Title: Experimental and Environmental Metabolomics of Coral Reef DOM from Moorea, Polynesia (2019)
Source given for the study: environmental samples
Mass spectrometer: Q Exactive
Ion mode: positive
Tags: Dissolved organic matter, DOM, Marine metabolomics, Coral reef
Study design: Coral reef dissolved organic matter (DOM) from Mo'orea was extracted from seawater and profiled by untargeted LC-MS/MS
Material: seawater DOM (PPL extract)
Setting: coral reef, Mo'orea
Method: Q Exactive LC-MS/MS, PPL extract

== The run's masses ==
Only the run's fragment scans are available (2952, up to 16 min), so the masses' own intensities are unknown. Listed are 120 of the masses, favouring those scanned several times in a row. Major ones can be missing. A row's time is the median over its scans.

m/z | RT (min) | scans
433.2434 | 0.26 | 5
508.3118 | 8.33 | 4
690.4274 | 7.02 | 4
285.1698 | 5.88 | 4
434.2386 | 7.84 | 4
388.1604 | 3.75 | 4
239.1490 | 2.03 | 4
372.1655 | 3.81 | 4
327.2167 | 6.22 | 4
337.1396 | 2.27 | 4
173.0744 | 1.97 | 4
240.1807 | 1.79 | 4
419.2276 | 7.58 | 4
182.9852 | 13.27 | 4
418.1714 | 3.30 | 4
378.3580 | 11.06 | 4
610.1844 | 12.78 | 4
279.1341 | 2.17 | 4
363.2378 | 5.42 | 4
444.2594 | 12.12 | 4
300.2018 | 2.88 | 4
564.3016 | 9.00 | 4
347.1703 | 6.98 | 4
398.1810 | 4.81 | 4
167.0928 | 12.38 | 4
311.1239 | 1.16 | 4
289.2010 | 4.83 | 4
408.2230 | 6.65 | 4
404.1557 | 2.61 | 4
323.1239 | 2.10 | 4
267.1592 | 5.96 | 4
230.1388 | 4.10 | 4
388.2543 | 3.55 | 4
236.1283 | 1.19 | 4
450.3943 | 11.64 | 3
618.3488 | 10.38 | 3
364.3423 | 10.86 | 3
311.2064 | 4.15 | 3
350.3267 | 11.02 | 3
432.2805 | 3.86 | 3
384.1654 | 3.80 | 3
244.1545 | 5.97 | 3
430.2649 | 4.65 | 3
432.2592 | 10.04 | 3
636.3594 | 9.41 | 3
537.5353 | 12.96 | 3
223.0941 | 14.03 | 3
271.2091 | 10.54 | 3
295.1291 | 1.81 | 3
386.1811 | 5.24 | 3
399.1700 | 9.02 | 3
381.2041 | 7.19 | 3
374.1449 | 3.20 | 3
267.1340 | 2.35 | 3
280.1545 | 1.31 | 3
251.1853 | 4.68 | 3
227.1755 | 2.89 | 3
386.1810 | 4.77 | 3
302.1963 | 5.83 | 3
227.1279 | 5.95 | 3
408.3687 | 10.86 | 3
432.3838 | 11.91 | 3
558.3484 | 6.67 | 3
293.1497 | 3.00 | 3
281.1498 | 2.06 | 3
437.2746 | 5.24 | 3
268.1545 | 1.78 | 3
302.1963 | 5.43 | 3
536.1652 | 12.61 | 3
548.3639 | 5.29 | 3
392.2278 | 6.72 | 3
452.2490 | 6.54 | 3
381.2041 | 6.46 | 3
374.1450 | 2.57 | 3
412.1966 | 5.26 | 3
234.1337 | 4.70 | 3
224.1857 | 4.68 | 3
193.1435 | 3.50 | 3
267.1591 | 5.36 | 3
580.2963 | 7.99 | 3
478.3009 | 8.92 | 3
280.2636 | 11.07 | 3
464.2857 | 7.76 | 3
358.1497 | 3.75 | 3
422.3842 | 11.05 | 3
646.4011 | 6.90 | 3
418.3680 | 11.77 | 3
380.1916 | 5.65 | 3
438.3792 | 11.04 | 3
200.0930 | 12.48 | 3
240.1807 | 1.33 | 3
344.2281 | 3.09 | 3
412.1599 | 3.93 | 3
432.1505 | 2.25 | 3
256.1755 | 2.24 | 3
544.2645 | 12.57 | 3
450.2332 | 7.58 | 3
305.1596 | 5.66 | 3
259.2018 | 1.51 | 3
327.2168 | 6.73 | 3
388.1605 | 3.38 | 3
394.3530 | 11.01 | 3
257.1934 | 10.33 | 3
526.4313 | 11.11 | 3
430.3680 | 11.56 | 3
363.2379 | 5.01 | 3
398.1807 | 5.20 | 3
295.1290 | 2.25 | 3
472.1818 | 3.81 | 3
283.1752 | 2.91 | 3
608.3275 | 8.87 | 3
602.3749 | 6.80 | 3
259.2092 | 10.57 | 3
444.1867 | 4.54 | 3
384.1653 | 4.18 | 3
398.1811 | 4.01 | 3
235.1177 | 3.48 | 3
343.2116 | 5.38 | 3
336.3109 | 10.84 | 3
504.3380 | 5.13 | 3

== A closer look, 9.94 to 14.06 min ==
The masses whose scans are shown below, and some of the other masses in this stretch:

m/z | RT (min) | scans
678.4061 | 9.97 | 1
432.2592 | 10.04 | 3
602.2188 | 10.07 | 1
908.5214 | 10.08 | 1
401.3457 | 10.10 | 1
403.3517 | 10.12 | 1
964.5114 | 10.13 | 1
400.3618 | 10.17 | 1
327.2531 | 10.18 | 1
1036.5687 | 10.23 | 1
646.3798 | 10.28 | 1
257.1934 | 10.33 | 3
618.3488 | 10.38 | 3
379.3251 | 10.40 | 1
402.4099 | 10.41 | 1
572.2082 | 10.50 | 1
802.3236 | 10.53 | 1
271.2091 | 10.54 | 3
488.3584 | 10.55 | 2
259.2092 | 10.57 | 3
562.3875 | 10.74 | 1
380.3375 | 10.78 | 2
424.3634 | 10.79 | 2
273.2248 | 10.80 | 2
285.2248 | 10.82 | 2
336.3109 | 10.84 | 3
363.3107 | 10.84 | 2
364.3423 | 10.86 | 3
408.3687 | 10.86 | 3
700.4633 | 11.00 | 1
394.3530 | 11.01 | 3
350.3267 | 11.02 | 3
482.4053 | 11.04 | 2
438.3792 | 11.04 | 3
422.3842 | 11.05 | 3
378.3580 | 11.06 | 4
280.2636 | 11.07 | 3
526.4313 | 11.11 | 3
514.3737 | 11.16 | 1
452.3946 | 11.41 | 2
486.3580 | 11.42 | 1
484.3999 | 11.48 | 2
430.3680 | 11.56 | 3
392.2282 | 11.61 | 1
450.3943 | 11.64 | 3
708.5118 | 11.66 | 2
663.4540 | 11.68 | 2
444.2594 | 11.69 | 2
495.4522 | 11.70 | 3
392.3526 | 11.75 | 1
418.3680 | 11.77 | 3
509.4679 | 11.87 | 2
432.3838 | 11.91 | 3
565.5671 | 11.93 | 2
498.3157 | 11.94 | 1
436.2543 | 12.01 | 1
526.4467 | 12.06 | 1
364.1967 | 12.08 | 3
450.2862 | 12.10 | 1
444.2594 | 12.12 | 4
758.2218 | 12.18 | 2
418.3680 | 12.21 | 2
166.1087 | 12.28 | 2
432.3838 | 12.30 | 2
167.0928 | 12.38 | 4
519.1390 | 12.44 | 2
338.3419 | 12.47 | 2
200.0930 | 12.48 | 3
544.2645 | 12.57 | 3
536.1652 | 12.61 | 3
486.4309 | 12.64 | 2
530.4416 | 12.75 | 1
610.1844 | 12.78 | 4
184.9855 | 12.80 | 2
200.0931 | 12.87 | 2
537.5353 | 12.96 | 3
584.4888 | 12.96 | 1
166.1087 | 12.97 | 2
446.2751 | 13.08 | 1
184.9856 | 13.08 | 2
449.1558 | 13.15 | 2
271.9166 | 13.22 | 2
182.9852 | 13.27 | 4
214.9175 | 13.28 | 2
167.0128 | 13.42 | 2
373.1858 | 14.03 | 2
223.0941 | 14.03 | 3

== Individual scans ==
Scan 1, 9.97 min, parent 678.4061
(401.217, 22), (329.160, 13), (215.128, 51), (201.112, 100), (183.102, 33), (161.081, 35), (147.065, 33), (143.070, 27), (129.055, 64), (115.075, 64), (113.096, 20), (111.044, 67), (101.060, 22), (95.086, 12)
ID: Likely formula C33H56O13 ([M+NH4]+, ion C33H60NO13+). Estimated probability 0.89.
Annotated peaks:
  401.217 = C20H33O8+
  329.160 = C16H25O7+
  215.128 = C11H19O4+
  201.112 = C10H17O4+
  183.102 = C10H15O3+
  161.081 = C7H13O4+
  147.065 = C6H11O4+
  143.070 = C7H11O3+
  115.075 = C6H11O2+
  113.096 = C7H13O+
  111.044 = C6H7O2+
  101.060 = C5H9O2+
  95.086 = C7H11+

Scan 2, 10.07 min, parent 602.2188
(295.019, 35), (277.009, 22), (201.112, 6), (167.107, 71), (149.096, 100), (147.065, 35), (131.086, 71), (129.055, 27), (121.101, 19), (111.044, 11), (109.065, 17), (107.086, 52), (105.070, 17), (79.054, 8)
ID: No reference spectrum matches. Formula: undetermined. Small ions: 167.107 C10H15O2+, 149.096 C10H13O+, 147.065 C6H11O4+, 131.086 C10H11+, 121.101 C9H13+, 111.044 C6H7O2+, 109.065 C7H9O+, 107.086 C8H11+, 105.070 C8H9+, 79.054 C6H7+.

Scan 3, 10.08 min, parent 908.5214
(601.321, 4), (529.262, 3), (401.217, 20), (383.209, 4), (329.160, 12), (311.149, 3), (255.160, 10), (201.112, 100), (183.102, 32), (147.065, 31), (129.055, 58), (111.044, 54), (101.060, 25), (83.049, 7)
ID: Likely formula C44H74O18 ([M+NH4]+, ion C44H78NO18+). Estimated probability 0.75.
Annotated peaks:
  401.217 = C20H33O8+
  329.160 = C16H25O7+
  255.160 = C14H23O4+
  201.112 = C10H17O4+
  183.102 = C10H15O3+
  147.065 = C6H11O4+
  111.044 = C6H7O2+
  101.060 = C5H9O2+
  83.049 = C5H7O+

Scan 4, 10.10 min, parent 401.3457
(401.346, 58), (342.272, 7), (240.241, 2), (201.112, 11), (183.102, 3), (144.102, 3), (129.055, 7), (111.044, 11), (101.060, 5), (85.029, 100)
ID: Ion formula C23H46NO4+; adduct and structure open. Estimated probability 0.92. Class: Fatty Acyls. What was isolated is the M+1 isotope of that ion.

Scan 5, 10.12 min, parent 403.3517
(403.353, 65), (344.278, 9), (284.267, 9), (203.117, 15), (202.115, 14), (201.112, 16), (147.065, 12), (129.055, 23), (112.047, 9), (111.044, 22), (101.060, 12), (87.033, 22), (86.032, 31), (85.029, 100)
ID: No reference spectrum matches. Formula: undetermined. Small ions: 147.065 C6H11O4+, 111.044 C6H7O2+, 101.060 C5H9O2+, 85.029 C4H5O2+.

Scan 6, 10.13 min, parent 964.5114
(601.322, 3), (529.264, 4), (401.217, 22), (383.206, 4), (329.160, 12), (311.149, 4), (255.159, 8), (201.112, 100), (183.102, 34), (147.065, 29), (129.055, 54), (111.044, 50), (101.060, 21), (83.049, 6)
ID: Likely formula C46H74O20 ([M+NH4]+, ion C46H78NO20+). Estimated probability 0.88. Class: Carboxylic acids and derivatives.
Annotated peaks:
  401.217 = C20H33O8+
  329.160 = C16H25O7+
  255.159 = C14H23O4+
  201.112 = C10H17O4+
  183.102 = C10H15O3+
  147.065 = C6H11O4+
  111.044 = C6H7O2+
  101.060 = C5H9O2+
  83.049 = C5H7O+
Ranked candidates for C46H74O20 [M+NH4]+:
  O=C(O)CCCCC(=O)OCCCCOC(=O)CCCCC(=O)OCCCCOC(=O)CCCCC(=O)OCCCCOC(=O)CCCCC(=O)OCCCCOC(=O)CCCCC(=O)O (in silico) (15%)
  CCC(COC(=O)CCCCC(=O)O)OC(=O)CCCCC(=O)OCC(CC)OC(=O)CCCCC(=O)OC(CC)COC(=O)CCCCC(=O)OC(CC)COC(=O)CCCCC(=O)O (in silico) (3%)
  not listed (82%)

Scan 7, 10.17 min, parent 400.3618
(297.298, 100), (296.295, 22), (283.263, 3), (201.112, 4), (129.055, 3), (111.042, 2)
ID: Best ion formula, uncertain: C23H47N2O3+. What was isolated is the M+1 isotope of that ion.

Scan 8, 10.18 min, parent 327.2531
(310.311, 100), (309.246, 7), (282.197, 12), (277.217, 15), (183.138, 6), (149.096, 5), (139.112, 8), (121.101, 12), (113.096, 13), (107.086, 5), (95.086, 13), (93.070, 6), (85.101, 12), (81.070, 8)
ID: Ion formula C19H35O4+; adduct and structure open.

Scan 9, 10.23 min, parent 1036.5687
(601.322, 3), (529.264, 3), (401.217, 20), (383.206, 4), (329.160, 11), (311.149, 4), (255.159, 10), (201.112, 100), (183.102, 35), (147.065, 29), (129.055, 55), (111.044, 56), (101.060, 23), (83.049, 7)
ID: Likely formula C50H82O21 ([M+NH4]+, ion C50H86NO21+). Estimated probability 0.80.
Annotated peaks:
  401.217 = C20H33O8+
  329.160 = C16H25O7+
  255.159 = C14H23O4+
  201.112 = C10H17O4+
  183.102 = C10H15O3+
  147.065 = C6H11O4+
  111.044 = C6H7O2+
  101.060 = C5H9O2+
  83.049 = C5H7O+

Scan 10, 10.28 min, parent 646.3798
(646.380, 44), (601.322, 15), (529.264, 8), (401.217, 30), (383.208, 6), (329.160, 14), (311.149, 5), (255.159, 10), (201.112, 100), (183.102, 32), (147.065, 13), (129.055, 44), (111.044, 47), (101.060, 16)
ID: Best ion formula, uncertain: C32H56NO12+. Estimated probability 0.65.
Annotated peaks:
  646.380 = precursor
  601.322 = C30H49O12+ (C2H7N lost)
  529.264 = C26H41O11+ (C6H15NO lost)
  401.217 = C20H33O8+
  383.208 = C20H31O7+
  329.160 = C16H25O7+
  311.149 = C16H23O6+
  255.159 = C14H23O4+
  201.112 = C10H17O4+
  183.102 = C10H15O3+
  147.065 = C6H11O4+
  111.044 = C6H7O2+
  101.060 = C5H9O2+
Ranked candidates for C32H52O12 [M+NH4]+:
  O=C1CCCCCCC(=O)OCCCCOC(=O)CCCCC(=O)OCCCCOC(=O)CCCCC(=O)OCCCCO1 (in silico) (10%)
  not listed (90%)

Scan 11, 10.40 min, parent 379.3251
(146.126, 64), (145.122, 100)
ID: Best ion formula, uncertain: C20H44NO5+. What was isolated is the M+1 isotope of that ion. Estimated probability 0.80.

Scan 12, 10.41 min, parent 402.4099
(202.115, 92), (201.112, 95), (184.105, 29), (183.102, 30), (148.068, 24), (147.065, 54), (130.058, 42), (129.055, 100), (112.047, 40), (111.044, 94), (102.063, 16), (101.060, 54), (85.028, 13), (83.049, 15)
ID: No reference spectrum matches. Formula: undetermined. Small ions: 147.065 C6H11O4+, 111.044 C6H7O2+, 101.060 C5H9O2+, 85.028 C4H5O2+, 83.049 C5H7O+.

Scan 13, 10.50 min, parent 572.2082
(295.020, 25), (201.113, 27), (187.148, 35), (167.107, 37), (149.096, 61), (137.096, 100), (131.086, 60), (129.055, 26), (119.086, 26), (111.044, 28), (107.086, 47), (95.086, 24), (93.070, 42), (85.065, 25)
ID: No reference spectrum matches. Formula: undetermined. Small ions: 167.107 C10H15O2+, 149.096 C10H13O+, 137.096 C9H13O+, 131.086 C10H11+, 119.086 C9H11+, 111.044 C6H7O2+, 107.086 C8H11+, 95.086 C7H11+, 93.070 C7H9+, 85.065 C5H9O+.

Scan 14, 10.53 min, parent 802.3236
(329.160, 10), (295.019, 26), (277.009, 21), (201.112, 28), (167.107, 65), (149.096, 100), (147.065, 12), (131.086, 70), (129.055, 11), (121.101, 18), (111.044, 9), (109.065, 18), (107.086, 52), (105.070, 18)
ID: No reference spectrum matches. Formula: undetermined. Small ions: 167.107 C10H15O2+, 149.096 C10H13O+, 147.065 C6H11O4+, 131.086 C10H11+, 121.101 C9H13+, 111.044 C6H7O2+, 109.065 C7H9O+, 107.086 C8H11+, 105.070 C8H9+.

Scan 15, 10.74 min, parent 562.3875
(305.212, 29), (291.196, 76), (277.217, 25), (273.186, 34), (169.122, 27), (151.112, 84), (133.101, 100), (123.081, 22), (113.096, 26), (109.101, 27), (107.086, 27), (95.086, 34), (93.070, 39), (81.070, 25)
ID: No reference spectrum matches. Ranked ion formulas (unconfirmed): C29H57NO7P+, score 0.74. The first would be C29H56NO7P as [M+H]+. Under C29H57NO7P+: fragments: 305.212 C19H29O3+, 291.196 C18H27O3+, 277.217 C18H29O2+, 273.186 C18H25O2+, 169.122 C10H17O2+, 151.112 C10H15O+, 133.101 C10H13+, 123.081 C8H11O+, 113.096 C7H13O+, 109.101 C8H13+, 107.086 C8H11+, 95.086 C7H11+, 93.070 C7H9+, 81.070 C6H9+.

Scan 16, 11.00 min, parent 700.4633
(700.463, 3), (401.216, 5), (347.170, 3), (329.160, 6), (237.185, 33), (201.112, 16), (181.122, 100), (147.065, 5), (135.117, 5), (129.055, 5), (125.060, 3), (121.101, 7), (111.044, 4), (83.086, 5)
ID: Likely formula C37H62O11 ([M+NH4]+, ion C37H66NO11+). Estimated probability 0.77.
Annotated peaks:
  700.463 = precursor
  401.216 = C20H33O8+
  329.160 = C16H25O7+
  237.185 = C15H25O2+
  201.112 = C10H17O4+
  181.122 = C11H17O2+
  147.065 = C6H11O4+
  135.117 = C10H15+
  121.101 = C9H13+
  83.086 = C6H11+

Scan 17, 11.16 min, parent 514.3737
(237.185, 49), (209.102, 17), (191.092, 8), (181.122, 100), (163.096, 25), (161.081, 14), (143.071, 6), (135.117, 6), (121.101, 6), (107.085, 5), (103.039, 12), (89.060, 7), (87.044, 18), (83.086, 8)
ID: Best ion formula, uncertain: C28H52NO7+. Estimated probability 0.83.
Annotated peaks:
  237.185 = C15H25O2+
  209.102 = C8H17O6+
  191.092 = C8H15O5+
  181.122 = C11H17O2+
  163.096 = C7H15O4+
  161.081 = C7H13O4+
  143.071 = C7H11O3+
  135.117 = C10H15+
  121.101 = C9H13+
  107.085 = C8H11+
  103.039 = C4H7O3+
  87.044 = C4H7O2+
  83.086 = C6H11+

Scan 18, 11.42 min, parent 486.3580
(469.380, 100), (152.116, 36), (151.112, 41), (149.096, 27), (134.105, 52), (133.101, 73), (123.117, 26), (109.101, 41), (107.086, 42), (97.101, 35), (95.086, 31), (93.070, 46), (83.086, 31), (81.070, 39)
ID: Best ion formula, uncertain: C30H48NO4+. Estimated probability 0.53.
Annotated peaks:
  151.112 = C10H15O+
  149.096 = C10H13O+
  133.101 = C10H13+
  123.117 = C9H15+
  109.101 = C8H13+
  107.086 = C8H11+
  97.101 = C7H13+
  95.086 = C7H11+
  93.070 = C7H9+
  83.086 = C6H11+
  81.070 = C6H9+

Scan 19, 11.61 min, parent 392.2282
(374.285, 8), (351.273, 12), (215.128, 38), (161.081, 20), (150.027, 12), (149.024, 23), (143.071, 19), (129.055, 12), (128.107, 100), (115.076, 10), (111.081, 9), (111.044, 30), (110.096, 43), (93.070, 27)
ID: Best ion formula, uncertain: C18H34NO8+. Estimated probability 0.81.
Annotated peaks:
  215.128 = C11H19O4+ (C7H15NO4 lost)
  161.081 = C7H13O4+
  149.024 = C8H5O3+
  143.071 = C7H11O3+
  128.107 = C7H14NO+
  115.076 = C6H11O2+
  111.081 = C7H11O+
  111.044 = C6H7O2+
  110.096 = C7H12N+
  93.070 = C7H9+

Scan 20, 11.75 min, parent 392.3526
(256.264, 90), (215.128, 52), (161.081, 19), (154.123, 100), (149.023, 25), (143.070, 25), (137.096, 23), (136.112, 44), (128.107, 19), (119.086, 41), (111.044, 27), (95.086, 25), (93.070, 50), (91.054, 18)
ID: Ion formula C25H46NO2+; adduct and structure open. A better scan would help confirm this. Estimated probability 0.96.
Annotated peaks:
  256.264 = C16H34NO+ (C9H12O lost)
  154.123 = C9H16NO+
  137.096 = C9H13O+
  136.112 = C9H14N+
  128.107 = C7H14NO+
  119.086 = C9H11+
  111.044 = C6H7O2+
  95.086 = C7H11+
  93.070 = C7H9+
  91.054 = C7H7+

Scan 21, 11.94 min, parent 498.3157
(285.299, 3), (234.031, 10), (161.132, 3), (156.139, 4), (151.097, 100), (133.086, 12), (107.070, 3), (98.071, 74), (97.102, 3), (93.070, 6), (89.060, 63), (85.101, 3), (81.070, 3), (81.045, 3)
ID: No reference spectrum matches. Formula: undetermined. Small ions: 151.097 C6H15O4+, 133.086 C6H13O3+, 98.071 C4H8N3+, 93.070 C7H9+, 89.060 C4H9O2+.

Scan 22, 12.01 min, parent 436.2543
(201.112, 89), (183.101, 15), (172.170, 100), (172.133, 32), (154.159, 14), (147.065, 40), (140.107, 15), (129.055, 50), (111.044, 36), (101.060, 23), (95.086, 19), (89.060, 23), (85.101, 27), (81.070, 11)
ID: Best ion formula, uncertain: C20H38NO9+. Estimated probability 0.87.
Annotated peaks:
  201.112 = C10H17O4+
  183.101 = C10H15O3+
  172.170 = C10H22NO+
  172.133 = C9H18NO2+
  154.159 = C10H20N+
  147.065 = C6H11O4+
  111.044 = C6H7O2+
  101.060 = C5H9O2+
  95.086 = C7H11+
  89.060 = C4H9O2+
  85.101 = C6H13+
  81.070 = C6H9+

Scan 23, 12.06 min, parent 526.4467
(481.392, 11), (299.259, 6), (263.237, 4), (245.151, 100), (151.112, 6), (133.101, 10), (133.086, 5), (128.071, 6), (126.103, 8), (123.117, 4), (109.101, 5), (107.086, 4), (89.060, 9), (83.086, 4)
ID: Ion formula C31H60NO5+; adduct and structure open. A better scan would help confirm this.

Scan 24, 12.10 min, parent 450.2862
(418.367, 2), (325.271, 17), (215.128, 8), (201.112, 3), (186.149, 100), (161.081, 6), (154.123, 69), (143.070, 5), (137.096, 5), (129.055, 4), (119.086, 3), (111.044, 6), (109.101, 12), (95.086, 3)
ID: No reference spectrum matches. Ranked ion formulas (unconfirmed): C25H40NO6+, score 0.30. Small ions: 161.081 C7H13O4+, 154.123 C9H16NO+, 143.070 C7H11O3+, 111.044 C6H7O2+, 109.101 C8H13+.

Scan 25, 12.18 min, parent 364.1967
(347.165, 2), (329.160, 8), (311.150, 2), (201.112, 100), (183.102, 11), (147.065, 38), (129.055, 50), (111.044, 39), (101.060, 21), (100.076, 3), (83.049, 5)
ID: Tentatively 6-[4-(5-carboxypentanoyloxy)butoxy]-6-oxohexanoic acid, O=C(O)CCCCC(=O)OCCCCOC(=O)CCCCC(=O)O or a related isomer (C16H26O8, [M+NH4]+). Estimated probability 0.51. Class: Carboxylic acids and derivatives.
Annotated peaks:
  329.160 = C16H25O7+ (H2O + NH3 lost)
  201.112 = C10H17O4+ (C6H13NO4 lost)
  183.102 = C10H15O3+ (C6H15NO5 lost)
  147.065 = C6H11O4+
  111.044 = C6H7O2+
  101.060 = C5H9O2+
  83.049 = C5H7O+
Ranked candidates for C16H26O8 [M+NH4]+:
  6-[4-(5-carboxypentanoyloxy)butoxy]-6-oxohexanoic acid, O=C(O)CCCCC(=O)OCCCCOC(=O)CCCCC(=O)O (37%)
  6-[3-(5-carboxypentanoyloxy)butoxy]-6-oxohexanoic acid, CC(CCOC(=O)CCCCC(=O)O)OC(=O)CCCCC(=O)O (15%)
  not listed (48%)

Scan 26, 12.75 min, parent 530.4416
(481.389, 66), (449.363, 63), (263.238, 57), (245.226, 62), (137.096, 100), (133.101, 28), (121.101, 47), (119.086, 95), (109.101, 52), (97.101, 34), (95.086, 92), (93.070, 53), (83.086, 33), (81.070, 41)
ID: Best ion formula, uncertain: C30H60NO6+. Estimated probability 0.88.
Annotated peaks:
  481.389 = C29H53O5+
  449.363 = C28H49O4+
  263.238 = C18H31O+
  245.226 = C18H29+
  137.096 = C9H13O+
  133.101 = C10H13+
  121.101 = C9H13+
  119.086 = C9H11+
  109.101 = C8H13+
  97.101 = C7H13+
  95.086 = C7H11+
  93.070 = C7H9+
  83.086 = C6H11+
  81.070 = C6H9+

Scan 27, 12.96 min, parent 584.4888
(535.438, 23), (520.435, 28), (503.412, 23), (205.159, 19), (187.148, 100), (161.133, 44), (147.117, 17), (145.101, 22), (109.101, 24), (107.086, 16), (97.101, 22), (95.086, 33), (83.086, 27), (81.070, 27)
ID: Best ion formula, uncertain: C34H66NO6+. Estimated probability 0.56.
Annotated peaks:
  520.435 = C32H58NO4+
  205.159 = C14H21O+
  187.148 = C14H19+
  161.133 = C12H17+
  147.117 = C11H15+
  145.101 = C11H13+
  109.101 = C8H13+
  107.086 = C8H11+
  97.101 = C7H13+
  95.086 = C7H11+
  83.086 = C6H11+
  81.070 = C6H9+

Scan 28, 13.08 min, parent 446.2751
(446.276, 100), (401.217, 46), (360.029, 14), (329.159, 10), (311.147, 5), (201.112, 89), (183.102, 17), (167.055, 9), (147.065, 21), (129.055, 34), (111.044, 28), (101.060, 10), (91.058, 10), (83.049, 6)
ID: Best ion formula, uncertain: C22H40NO8+. Estimated probability 0.77.
Annotated peaks:
  446.276 = precursor
  401.217 = C20H33O8+ (C2H7N lost)
  329.159 = C16H25O7+ (C6H15NO lost)
  201.112 = C10H17O4+
  183.102 = C10H15O3+
  167.055 = C5H11O6+
  147.065 = C6H11O4+
  111.044 = C6H7O2+
  101.060 = C5H9O2+
  83.049 = C5H7O+

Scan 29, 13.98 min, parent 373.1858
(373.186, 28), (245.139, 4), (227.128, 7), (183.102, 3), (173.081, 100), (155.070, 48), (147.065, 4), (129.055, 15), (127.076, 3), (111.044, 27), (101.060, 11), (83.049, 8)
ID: Likely formula C18H28O8 ([M+H]+, ion C18H29O8+). Estimated probability 0.87.
Annotated peaks:
  373.186 = precursor
  245.139 = C12H21O5+ (C6H8O3 lost)
  227.128 = C12H19O4+ (C6H10O4 lost)
  173.081 = C8H13O4+
  155.070 = C8H11O3+
  147.065 = C6H11O4+
  111.044 = C6H7O2+
  101.060 = C5H9O2+
  83.049 = C5H7O+
Ranked candidates for C18H28O8 [M+H]+:
  O=C1CCCCC(=O)OCCOC(=O)CCCCC(=O)OCCCCO1 (in silico) (12%)
  O=C1CCCCC(=O)OCCCCOC(=O)CCC(=O)OCCCCO1 (in silico) (3%)
  not listed (85%)

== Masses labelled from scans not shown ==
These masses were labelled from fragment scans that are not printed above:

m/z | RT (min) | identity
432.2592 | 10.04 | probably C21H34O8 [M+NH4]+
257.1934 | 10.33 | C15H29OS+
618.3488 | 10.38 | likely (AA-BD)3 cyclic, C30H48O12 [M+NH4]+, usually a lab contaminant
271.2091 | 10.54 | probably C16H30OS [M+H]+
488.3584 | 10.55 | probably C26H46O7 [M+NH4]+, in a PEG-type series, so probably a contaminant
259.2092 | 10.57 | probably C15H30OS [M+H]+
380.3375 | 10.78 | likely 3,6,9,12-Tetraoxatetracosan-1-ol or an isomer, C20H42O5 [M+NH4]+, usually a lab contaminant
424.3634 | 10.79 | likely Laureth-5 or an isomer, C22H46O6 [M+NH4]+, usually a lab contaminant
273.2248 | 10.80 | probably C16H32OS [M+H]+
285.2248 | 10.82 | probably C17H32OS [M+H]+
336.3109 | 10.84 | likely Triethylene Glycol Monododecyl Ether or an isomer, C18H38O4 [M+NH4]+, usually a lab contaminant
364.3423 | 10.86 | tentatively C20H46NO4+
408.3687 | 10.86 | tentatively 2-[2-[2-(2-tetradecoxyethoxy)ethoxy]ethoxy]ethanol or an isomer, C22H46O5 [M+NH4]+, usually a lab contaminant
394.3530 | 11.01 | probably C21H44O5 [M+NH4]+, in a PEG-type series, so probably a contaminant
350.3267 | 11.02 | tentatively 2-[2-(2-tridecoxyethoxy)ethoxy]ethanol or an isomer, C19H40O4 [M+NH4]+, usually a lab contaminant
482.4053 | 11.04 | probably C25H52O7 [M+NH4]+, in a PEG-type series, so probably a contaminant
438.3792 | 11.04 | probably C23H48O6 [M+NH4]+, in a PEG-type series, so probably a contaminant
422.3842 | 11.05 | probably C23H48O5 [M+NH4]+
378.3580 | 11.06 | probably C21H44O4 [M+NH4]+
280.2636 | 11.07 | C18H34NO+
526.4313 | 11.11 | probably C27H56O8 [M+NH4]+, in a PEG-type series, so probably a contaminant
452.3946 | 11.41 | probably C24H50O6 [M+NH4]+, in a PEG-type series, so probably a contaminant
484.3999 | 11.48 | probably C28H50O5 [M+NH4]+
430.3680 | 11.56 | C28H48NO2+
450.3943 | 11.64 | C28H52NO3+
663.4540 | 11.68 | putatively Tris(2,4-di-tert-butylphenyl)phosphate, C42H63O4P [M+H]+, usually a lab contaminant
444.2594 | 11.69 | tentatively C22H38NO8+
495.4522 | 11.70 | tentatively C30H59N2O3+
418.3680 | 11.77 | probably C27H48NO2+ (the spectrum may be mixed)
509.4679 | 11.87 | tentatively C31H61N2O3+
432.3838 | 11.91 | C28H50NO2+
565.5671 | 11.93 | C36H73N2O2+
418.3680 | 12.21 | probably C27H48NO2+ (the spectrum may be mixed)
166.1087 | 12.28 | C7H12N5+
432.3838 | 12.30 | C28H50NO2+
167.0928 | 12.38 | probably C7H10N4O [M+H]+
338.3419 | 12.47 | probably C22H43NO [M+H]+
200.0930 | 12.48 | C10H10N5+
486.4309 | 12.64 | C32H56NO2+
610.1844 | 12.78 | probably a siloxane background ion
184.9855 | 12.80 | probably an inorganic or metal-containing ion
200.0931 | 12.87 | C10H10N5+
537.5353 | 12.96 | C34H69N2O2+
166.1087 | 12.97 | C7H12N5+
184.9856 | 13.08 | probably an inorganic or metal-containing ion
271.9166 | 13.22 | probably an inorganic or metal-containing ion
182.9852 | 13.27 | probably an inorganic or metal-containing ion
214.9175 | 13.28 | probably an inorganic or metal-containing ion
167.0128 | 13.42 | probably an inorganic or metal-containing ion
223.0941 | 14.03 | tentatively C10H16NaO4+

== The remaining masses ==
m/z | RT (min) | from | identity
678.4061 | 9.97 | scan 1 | probably C33H56O13 [M+NH4]+
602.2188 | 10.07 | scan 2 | unassigned
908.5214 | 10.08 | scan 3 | probably C44H74O18 [M+NH4]+
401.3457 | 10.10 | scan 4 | perhaps an isotope peak of C23H46NO4+
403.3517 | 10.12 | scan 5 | unassigned
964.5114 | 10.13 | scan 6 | probably C46H74O20 [M+NH4]+
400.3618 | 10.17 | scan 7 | perhaps an isotope peak of C23H47N2O3+
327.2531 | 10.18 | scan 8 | probably C19H35O4+
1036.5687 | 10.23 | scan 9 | probably C50H82O21 [M+NH4]+
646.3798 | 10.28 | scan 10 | tentatively C32H56NO12+
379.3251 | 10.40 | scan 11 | perhaps an isotope peak of C20H44NO5+
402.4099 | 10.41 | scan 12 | unassigned
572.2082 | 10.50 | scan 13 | unassigned
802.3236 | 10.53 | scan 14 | unassigned
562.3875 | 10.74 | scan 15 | unassigned
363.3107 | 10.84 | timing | probably [M+H]+ of the molecule that gives 380.3375 (likely 3,6,9,12-Tetraoxatetracosan-1-ol or an isomer), usually a lab contaminant
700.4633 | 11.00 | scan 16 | probably C37H62O11 [M+NH4]+
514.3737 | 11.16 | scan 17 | tentatively C28H52NO7+
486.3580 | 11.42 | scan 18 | tentatively C30H48NO4+
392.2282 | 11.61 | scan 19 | tentatively C18H34NO8+
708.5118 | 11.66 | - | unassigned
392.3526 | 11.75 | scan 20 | probably C25H46NO2+
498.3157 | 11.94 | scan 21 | unassigned
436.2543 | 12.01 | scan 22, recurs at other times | tentatively C20H38NO9+ (perhaps background, or a peak's tail)
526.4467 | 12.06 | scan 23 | probably C31H60NO5+
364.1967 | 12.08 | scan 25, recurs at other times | tentatively 6-[4-(5-carboxypentanoyloxy)butoxy]-6-oxohexanoic acid or an isomer, C16H26O8 [M+NH4]+, usually a lab contaminant (perhaps background, or a peak's tail)
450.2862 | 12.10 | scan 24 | unassigned
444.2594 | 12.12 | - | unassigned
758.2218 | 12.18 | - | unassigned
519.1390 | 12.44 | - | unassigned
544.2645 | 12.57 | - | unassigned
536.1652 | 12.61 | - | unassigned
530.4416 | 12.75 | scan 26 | tentatively C30H60NO6+
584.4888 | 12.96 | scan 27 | tentatively C34H66NO6+
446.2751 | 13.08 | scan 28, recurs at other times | tentatively C22H40NO8+ (perhaps background, or a peak's tail)
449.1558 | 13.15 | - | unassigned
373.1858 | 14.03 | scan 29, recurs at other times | probably C18H28O8 [M+H]+ (perhaps background, or a peak's tail)

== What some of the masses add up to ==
- At 10.78 min, 2 masses probably come from one molecule, likely 3,6,9,12-Tetraoxatetracosan-1-ol or an isomer (C20H42O5), usually a lab contaminant: 380.3375 [M+NH4]+ and 363.3107 [M+H]+.